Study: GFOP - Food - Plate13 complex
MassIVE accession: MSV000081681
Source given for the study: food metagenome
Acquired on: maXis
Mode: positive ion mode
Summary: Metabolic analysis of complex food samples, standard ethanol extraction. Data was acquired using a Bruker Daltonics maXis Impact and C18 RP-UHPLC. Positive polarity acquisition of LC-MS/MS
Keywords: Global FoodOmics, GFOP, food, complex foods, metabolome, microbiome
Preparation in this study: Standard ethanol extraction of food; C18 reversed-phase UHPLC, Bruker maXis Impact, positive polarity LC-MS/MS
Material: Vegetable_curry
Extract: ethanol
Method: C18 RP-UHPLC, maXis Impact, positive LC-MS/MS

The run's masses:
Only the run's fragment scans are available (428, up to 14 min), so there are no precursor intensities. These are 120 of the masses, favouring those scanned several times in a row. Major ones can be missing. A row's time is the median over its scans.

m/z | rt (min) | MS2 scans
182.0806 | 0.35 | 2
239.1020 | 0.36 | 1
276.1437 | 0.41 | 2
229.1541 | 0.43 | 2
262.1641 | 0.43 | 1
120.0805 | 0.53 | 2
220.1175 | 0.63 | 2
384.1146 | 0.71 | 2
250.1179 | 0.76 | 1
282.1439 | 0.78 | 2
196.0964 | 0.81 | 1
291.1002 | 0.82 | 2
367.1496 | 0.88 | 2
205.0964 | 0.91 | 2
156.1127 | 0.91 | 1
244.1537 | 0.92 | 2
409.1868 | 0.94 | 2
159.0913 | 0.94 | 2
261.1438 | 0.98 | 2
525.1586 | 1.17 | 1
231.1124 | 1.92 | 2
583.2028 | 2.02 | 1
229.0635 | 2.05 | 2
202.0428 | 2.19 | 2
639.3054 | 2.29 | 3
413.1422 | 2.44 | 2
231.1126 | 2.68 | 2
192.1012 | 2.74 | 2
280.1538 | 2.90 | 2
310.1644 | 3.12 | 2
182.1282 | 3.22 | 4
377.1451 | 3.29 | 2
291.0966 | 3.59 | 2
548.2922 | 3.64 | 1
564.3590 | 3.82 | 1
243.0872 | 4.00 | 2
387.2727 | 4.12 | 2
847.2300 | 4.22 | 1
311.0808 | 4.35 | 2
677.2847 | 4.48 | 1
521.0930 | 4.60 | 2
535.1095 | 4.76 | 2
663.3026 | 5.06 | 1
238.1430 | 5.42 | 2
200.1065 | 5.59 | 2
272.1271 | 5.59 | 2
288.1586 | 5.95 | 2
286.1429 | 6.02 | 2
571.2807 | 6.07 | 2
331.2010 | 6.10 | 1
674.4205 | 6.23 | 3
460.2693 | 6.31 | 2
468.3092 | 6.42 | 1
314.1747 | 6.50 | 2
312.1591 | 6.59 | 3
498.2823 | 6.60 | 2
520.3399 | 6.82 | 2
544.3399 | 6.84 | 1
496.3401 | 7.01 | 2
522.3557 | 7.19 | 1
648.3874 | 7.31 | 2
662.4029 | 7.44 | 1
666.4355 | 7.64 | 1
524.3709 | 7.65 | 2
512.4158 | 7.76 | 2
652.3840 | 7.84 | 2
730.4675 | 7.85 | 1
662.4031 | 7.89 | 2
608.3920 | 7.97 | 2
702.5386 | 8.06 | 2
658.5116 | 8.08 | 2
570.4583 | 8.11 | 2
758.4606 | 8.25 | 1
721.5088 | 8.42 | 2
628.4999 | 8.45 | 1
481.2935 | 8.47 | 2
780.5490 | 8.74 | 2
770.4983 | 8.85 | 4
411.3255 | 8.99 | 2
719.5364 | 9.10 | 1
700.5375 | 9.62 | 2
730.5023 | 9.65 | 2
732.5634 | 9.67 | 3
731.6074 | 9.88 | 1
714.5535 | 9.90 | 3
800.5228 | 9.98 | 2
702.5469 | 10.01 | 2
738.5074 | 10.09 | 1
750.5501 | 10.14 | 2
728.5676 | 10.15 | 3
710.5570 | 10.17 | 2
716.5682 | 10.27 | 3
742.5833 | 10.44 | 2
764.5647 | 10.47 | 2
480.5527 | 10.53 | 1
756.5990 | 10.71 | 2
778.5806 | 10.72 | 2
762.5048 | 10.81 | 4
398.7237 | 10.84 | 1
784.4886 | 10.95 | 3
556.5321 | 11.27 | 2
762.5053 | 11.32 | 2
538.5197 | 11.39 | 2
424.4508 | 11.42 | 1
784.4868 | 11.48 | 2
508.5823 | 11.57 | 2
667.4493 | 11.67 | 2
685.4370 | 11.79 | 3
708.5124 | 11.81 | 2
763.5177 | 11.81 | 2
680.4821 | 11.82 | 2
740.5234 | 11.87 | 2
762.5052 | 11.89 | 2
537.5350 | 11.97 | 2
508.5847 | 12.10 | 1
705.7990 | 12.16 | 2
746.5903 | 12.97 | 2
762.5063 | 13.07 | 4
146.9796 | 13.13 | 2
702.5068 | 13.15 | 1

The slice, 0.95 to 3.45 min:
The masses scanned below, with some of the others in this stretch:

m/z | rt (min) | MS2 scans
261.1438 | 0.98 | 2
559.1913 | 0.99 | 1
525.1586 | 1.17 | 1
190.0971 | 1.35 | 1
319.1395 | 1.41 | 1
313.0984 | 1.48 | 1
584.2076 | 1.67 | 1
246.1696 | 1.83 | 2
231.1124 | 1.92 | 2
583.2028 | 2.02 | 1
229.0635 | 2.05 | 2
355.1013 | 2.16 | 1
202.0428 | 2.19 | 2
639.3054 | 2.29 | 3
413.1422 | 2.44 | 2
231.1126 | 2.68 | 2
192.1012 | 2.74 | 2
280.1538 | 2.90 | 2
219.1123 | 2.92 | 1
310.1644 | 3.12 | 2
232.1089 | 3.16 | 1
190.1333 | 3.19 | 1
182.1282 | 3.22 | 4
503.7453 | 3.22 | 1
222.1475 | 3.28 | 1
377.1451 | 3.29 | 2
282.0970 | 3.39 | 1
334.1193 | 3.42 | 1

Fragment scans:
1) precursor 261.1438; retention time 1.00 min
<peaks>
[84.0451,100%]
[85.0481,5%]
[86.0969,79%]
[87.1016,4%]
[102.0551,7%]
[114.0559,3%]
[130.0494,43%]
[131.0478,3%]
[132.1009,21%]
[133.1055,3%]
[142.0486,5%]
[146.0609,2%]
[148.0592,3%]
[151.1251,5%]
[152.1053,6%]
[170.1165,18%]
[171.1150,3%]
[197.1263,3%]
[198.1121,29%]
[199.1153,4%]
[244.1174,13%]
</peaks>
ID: [M+H]+, C11H20N2O5, C(CC(N)C(=O)O)C(O)=NC(CC(C)C)C(=O)O, gamma-Glutamylleucine [level 2] Regioisomers cannot be ruled out by MS2. Class: Organic acids and derivatives > Carboxylic acids and derivatives.
Peak assignments: 84.0451: C4H6NO+ loss of C7H15NO4; 86.0969: C5H12N+ loss of C6H9NO5; 130.0494: C5H8NO3+ loss of C6H13NO2; 132.1009: C6H14NO2+ loss of C5H7NO3; 142.0486: C6H8NO3+ loss of C5H13NO2; 152.1053: C9H14NO+ loss of C2H7NO4; 170.1165: C9H16NO2+ loss of C2H5NO3; 198.1121: C10H16NO3+ loss of CH5NO2

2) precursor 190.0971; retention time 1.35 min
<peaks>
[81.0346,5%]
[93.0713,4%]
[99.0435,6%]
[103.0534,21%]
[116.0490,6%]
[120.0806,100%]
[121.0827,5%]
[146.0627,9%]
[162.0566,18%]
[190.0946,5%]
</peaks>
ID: Ion formula probably C10H12N3O+. The call may need more than this one scan. (p = 0.56).
Peak assignments: 81.0346: C5H5O+ loss of C5H7N3; 103.0534: C8H7+ loss of C2H5N3O; 116.0490: C8H6N+ loss of C2H6N2O; 120.0806: C8H10N+ loss of C2H2N2O

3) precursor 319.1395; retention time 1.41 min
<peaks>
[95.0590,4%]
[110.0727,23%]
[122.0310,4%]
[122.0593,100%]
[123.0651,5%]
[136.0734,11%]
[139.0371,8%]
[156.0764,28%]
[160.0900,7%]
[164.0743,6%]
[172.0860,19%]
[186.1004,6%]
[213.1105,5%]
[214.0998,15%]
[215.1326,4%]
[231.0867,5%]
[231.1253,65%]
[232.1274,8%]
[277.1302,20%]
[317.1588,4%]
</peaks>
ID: Ion C15H19N4O4+, likely [M+H]+ of C15H18N4O4; structure open. (p = 0.88). Likely class: Carboxylic acids and derivatives.
Structure candidates for C15H18N4O4 [M+H]+, most likely first: CC(=O)c1cccn1CCC(=O)NC(Cc1cnc[nH]1)C(=O)O (in silico): 17%; not listed: 83%
Peak assignments: 95.0590: C5H7N2+; 122.0593: C7H8NO+ loss of C8H11N3O3; 156.0764: C6H10N3O2+ loss of C9H9NO2; 172.0860: C10H10N3+ loss of C5H9NO4; 231.0867: C11H11N4O2+ loss of C4H8O2; 277.1302: C13H17N4O3+ loss of C2H2O

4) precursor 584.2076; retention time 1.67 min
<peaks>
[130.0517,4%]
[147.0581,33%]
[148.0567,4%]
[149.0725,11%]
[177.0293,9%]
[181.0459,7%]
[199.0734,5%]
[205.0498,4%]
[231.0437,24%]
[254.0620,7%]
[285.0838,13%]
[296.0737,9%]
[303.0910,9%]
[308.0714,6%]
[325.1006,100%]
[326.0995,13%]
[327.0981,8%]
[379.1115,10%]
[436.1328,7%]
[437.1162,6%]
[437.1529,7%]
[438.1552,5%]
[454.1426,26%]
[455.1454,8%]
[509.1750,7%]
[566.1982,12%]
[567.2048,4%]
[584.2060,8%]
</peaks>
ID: Ion formula probably C21H38N5O10S2+. (p = 0.52).
Peak assignments: 147.0581: C5H11N2OS+; 177.0293: C8H5N2O3+; 509.1750: C19H33N4O8S2+ loss of C2H5NO2; 566.1982: C21H36N5O9S2+ loss of H2O; 584.2060: C21H38N5O10S2+ (precursor)

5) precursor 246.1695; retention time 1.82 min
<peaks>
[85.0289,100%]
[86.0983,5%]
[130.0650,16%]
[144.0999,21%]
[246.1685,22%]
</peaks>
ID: The ion is C12H24NO4+. (p = 0.92).
Peak assignments: 85.0289: C4H5O2+ loss of C8H19NO2; 130.0650: C9H8N+; 246.1685: C12H24NO4+ (precursor)

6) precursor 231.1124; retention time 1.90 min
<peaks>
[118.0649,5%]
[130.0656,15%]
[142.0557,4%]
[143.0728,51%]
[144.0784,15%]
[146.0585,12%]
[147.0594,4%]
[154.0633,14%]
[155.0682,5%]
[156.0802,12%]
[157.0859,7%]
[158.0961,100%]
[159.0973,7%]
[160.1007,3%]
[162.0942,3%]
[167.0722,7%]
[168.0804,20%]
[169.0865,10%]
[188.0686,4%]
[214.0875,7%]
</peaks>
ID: Putatively Tetrahydroharman-3-carboxylic acid (C13H14N2O2, [M+H]+): CC1NC(C(=O)O)Cc2c1[nH]c1ccccc21. Belongs to Harmala alkaloids.
Peak assignments: 118.0649: C8H8N+ loss of C5H7NO2; 130.0656: C9H8N+ indolylmethyl (quinolinium); 146.0585: C9H8NO+ loss of C4H7NO; 156.0802: C11H10N+ loss of C2H5NO2; 158.0961: C11H12N+ loss of C2H3NO2; 168.0804: C12H10N+ loss of CH5NO2; 214.0875: C13H12NO2+ loss of NH3

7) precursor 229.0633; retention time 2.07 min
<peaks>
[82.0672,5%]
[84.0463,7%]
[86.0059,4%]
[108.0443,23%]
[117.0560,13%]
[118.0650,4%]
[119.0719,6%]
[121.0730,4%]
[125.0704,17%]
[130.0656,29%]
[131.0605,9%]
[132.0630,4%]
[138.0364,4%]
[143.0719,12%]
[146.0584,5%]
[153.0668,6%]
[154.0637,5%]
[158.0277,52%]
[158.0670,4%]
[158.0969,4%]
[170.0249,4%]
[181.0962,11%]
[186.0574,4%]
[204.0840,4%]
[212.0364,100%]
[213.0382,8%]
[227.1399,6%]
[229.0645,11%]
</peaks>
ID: Ion C9H13N2O3S+, likely [M+H]+ of C9H12N2O3S; structure open. This scan alone may not settle the call. (p = 0.87).
Peak assignments: 108.0443: C6H6NO+ loss of C3H7NO2S; 125.0704: C6H9N2O+ loss of C3H4O2S; 130.0656: C9H8N+; 131.0605: C8H7N2+; 138.0364: C7H8NS+ loss of C2H5NO3; 153.0668: C7H9N2O2+ loss of C2H4OS; 158.0277: C6H8NO2S+ loss of C3H5NO; 181.0962: C9H13N2O2+ loss of OS; 186.0574: C8H12NO2S+ loss of HNCO; 212.0364: C9H10NO3S+ loss of NH3; 229.0645: C9H13N2O3S+ (precursor)

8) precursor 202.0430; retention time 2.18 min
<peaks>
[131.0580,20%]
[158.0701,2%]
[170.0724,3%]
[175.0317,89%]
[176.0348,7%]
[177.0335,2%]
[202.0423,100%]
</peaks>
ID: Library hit: Thiabendazole; C10H7N3S; [M+H]+; c1ccc2nc(-c3cscn3)[nH]c2c1. (Organoheterocyclic compounds > Benzimidazoles).
Peak assignments: 158.0701: C9H8N3+ loss of CS; 175.0317: C9H7N2S+ loss of HCN; 202.0423: C10H8N3S+ (precursor)

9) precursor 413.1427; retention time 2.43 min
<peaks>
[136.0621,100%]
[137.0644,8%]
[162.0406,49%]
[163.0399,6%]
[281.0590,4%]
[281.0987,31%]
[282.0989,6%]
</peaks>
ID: C15H20N6O8, seen as [M+H]+. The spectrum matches N6-Threonylcarbamoyladenosine, CC(O)C(NC(=O)Nc1ncnc2c1ncn2C1OC(CO)C(O)C1O)C(=O)O (MSI level 2). (Nucleosides, nucleotides, and analogues / Purine nucleosides).
Peak assignments: 136.0621: C5H6N5+ protonated adenine; 163.0399: C9H7O3+; 281.0987: C10H13N6O4+ (piece *n1cnc2c(NC(=O)NC(C(=O)O)C(C)O)ncnc21)

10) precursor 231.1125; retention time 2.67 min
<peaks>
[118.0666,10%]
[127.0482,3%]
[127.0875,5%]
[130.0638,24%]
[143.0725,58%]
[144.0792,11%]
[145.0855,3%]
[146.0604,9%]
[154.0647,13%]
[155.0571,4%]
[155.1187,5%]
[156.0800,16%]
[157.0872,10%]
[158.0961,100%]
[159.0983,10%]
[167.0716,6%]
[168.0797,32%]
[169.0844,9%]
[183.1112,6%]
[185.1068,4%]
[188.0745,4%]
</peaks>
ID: Putatively Tetrahydroharman-3-carboxylic acid (C13H14N2O2, [M+H]+): CC1NC(C(=O)O)Cc2c1[nH]c1ccccc21. Compound class: Harmala alkaloids.
Peak assignments: 130.0638: C9H8N+ indolylmethyl (quinolinium); 144.0792: C10H10N+ loss of C3H5NO2; 146.0604: C9H8NO+ loss of C4H7NO; 154.0647: C11H8N+ loss of C2H7NO2; 156.0800: C11H10N+ loss of C2H5NO2; 158.0961: C11H12N+ loss of C2H3NO2; 168.0797: C12H10N+ loss of CH5NO2

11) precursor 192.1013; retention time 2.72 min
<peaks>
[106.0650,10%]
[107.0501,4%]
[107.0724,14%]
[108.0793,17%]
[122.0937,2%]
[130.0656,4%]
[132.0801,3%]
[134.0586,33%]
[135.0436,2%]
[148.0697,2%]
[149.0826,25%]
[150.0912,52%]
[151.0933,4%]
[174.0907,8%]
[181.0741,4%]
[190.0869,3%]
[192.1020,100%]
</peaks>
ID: The ion is C11H14NO2+. (p = 1.00). Likely class: Pyridines and derivatives.
Peak assignments: 106.0650: C7H8N+ loss of C4H6O2; 107.0501: C7H7O+ loss of C4H7NO; 108.0793: C7H10N+ loss of C4H4O2; 130.0656: C9H8N+ loss of C2H6O2; 132.0801: C9H10N+ loss of C2H4O2; 134.0586: C8H8NO+ loss of C3H6O; 135.0436: C8H7O2+ loss of C3H7N; 150.0912: C9H12NO+ loss of C2H2O; 174.0907: C11H12NO+ loss of H2O; 192.1020: C11H14NO2+ (precursor)

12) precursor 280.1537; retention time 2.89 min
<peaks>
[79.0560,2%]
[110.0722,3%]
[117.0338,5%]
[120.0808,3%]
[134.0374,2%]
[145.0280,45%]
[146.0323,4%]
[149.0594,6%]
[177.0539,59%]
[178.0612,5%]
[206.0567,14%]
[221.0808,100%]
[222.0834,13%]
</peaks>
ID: Likely Feruloylcholine, COc1cc(C=CC(=O)OCC[N+](C)(C)C)ccc1O (C15H22NO4, [M]+). (p = 0.77). Likely class: Cinnamic acids and derivatives.
Structure candidates for C15H22NO4 [M]+, most likely first: Feruloylcholine, COc1cc(C=CC(=O)OCC[N+](C)(C)C)ccc1O: 77%; COc1ccc(C=CC(=O)OCC[N+](C)(C)C)cc1O: 5%; not listed: 18%
Peak assignments: 117.0338: C8H5O+ loss of C7H17NO3; 145.0280: C9H5O2+; 149.0594: C9H9O2+ (piece *C=Cc1ccc(O)c(OC)c1); 177.0539: C10H9O3+ feruloyl acylium; 221.0808: C12H13O4+ (piece *CCOC(=O)C=Cc1ccc(O)c(OC)c1)

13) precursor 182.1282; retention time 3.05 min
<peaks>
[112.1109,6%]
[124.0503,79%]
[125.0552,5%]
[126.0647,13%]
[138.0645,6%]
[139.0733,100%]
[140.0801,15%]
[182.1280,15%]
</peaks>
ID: Ion C9H16N3O+, likely [M+H]+ of C9H15N3O; structure open. (p = 0.98).
Peak assignments: 112.1109: C7H14N+ loss of C2H2N2O; 124.0503: C5H6N3O+ loss of C4H10; 126.0647: C5H8N3O+ loss of C4H8; 182.1280: C9H16N3O+ (precursor)

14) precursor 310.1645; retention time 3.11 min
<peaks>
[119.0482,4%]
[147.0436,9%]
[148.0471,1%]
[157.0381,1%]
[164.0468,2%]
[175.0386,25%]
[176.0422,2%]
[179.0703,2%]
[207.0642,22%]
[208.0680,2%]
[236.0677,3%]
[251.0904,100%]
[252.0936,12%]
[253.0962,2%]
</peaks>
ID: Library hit: Sinapine; C16H24NO5; [M]+; COc1cc(C=CC(=O)OCC[N+](C)(C)C)cc(OC)c1O. Belongs to Phenylpropanoids and polyketides > Cinnamic acids and derivatives.
Peak assignments: 119.0482: C8H7O+ loss of C8H17NO4; 147.0436: C9H7O2+ coumaroyl acylium; 179.0703: C10H11O3+ (piece *C=Cc1cc(OC)c(O)c(OC)c1); 207.0642: C11H11O4+ (piece *C(=O)C=Cc1cc(OC)c(O)c(OC)c1); 251.0904: C13H15O5+ (piece *CCOC(=O)C=Cc1cc(OC)c(O)c(OC)c1)

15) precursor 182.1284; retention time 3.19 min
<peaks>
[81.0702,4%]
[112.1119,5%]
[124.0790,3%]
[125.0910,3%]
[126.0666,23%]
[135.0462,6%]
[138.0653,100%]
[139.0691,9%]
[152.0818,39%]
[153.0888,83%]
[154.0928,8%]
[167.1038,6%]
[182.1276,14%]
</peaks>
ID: Ion C9H16N3O+, likely [M+H]+ of C9H15N3O; structure open. (p = 0.99).
Peak assignments: 81.0702: C6H9+ loss of C3H7N3O; 112.1119: C7H14N+ loss of C2H2N2O; 126.0666: C5H8N3O+ loss of C4H8; 138.0653: C6H8N3O+ loss of C3H8; 152.0818: C7H10N3O+ loss of C2H6; 182.1276: C9H16N3O+ (precursor)

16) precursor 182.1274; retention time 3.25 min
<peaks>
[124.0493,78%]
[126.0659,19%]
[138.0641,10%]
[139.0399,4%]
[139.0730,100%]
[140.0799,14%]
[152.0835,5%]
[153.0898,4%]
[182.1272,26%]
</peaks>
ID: Ion C9H16N3O+, likely [M+H]+ of C9H15N3O; structure open. (p = 0.98).
Peak assignments: 124.0493: C5H6N3O+ loss of C4H10; 126.0659: C5H8N3O+ loss of C4H8; 182.1272: C9H16N3O+ (precursor)

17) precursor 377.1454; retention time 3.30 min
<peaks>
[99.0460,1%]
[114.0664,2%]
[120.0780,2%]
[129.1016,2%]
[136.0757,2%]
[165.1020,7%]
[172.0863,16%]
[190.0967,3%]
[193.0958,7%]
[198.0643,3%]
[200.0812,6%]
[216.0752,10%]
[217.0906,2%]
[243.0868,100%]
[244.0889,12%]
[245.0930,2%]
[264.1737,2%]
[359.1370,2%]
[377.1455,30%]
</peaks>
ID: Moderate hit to Riboflavin, Cc1cc2nc3c(O)nc(=O)nc-3n(CC(O)C(O)C(O)CO)c2cc1C; C17H20N4O6 as [M+H]+. The formula is firmer than the structure. Belongs to Organoheterocyclic compounds / Pteridines and derivatives.
Peak assignments: 172.0863: C10H10N3+; 198.0643: C11H8N3O+ loss of C6H13NO5; 200.0812: C11H10N3O+ loss of C6H11NO5; 359.1370: C17H19N4O5+ loss of H2O; 377.1455: C17H21N4O6+ (precursor)

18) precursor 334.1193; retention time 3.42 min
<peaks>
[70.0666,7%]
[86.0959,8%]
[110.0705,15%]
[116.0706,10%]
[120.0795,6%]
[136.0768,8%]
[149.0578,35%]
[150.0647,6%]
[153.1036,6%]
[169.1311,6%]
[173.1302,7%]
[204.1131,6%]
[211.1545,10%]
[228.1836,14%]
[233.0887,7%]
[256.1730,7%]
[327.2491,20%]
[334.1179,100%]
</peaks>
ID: By mass alone: 116.0706 C5H10NO2+, 86.0959 C5H12N+. Often a marker: 86.0959 (leucine or isoleucine immonium); isomers are possible. No confident formula. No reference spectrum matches.

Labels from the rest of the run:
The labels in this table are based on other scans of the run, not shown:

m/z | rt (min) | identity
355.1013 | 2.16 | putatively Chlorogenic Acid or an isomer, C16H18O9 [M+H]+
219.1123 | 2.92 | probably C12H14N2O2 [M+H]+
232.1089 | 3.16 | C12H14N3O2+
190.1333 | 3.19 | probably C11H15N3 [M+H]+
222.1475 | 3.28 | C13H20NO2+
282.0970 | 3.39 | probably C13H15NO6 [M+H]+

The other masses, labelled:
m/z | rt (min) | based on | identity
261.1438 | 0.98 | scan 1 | putatively gamma-Glutamylleucine or an isomer, C11H20N2O5 [M+H]+
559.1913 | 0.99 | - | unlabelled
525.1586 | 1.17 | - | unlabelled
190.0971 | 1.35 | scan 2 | tentatively C10H12N3O+
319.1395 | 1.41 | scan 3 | probably C15H18N4O4 [M+H]+
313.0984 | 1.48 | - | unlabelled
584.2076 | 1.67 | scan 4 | tentatively C21H38N5O10S2+
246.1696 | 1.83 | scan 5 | C12H24NO4+
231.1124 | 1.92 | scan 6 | putatively Tetrahydroharman-3-carboxylic acid, C13H14N2O2 [M+H]+
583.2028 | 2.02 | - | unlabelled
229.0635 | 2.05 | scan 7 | probably C9H12N2O3S [M+H]+
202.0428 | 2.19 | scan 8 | putatively Thiabendazole, C10H7N3S [M+H]+
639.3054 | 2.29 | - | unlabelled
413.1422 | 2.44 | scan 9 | putatively N6-Threonylcarbamoyladenosine, C15H20N6O8 [M+H]+
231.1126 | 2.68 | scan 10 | putatively Tetrahydroharman-3-carboxylic acid, C13H14N2O2 [M+H]+
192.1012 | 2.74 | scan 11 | C11H14NO2+
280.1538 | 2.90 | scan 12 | likely Feruloylcholine, C15H22NO4 [M]+
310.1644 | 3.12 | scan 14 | putatively Sinapine, C16H24NO5 [M]+
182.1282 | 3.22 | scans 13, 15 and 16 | probably C9H15N3O [M+H]+
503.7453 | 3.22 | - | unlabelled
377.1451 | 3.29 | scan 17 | tentatively Riboflavin or an isomer, C17H20N4O6 [M+H]+
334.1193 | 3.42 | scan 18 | unlabelled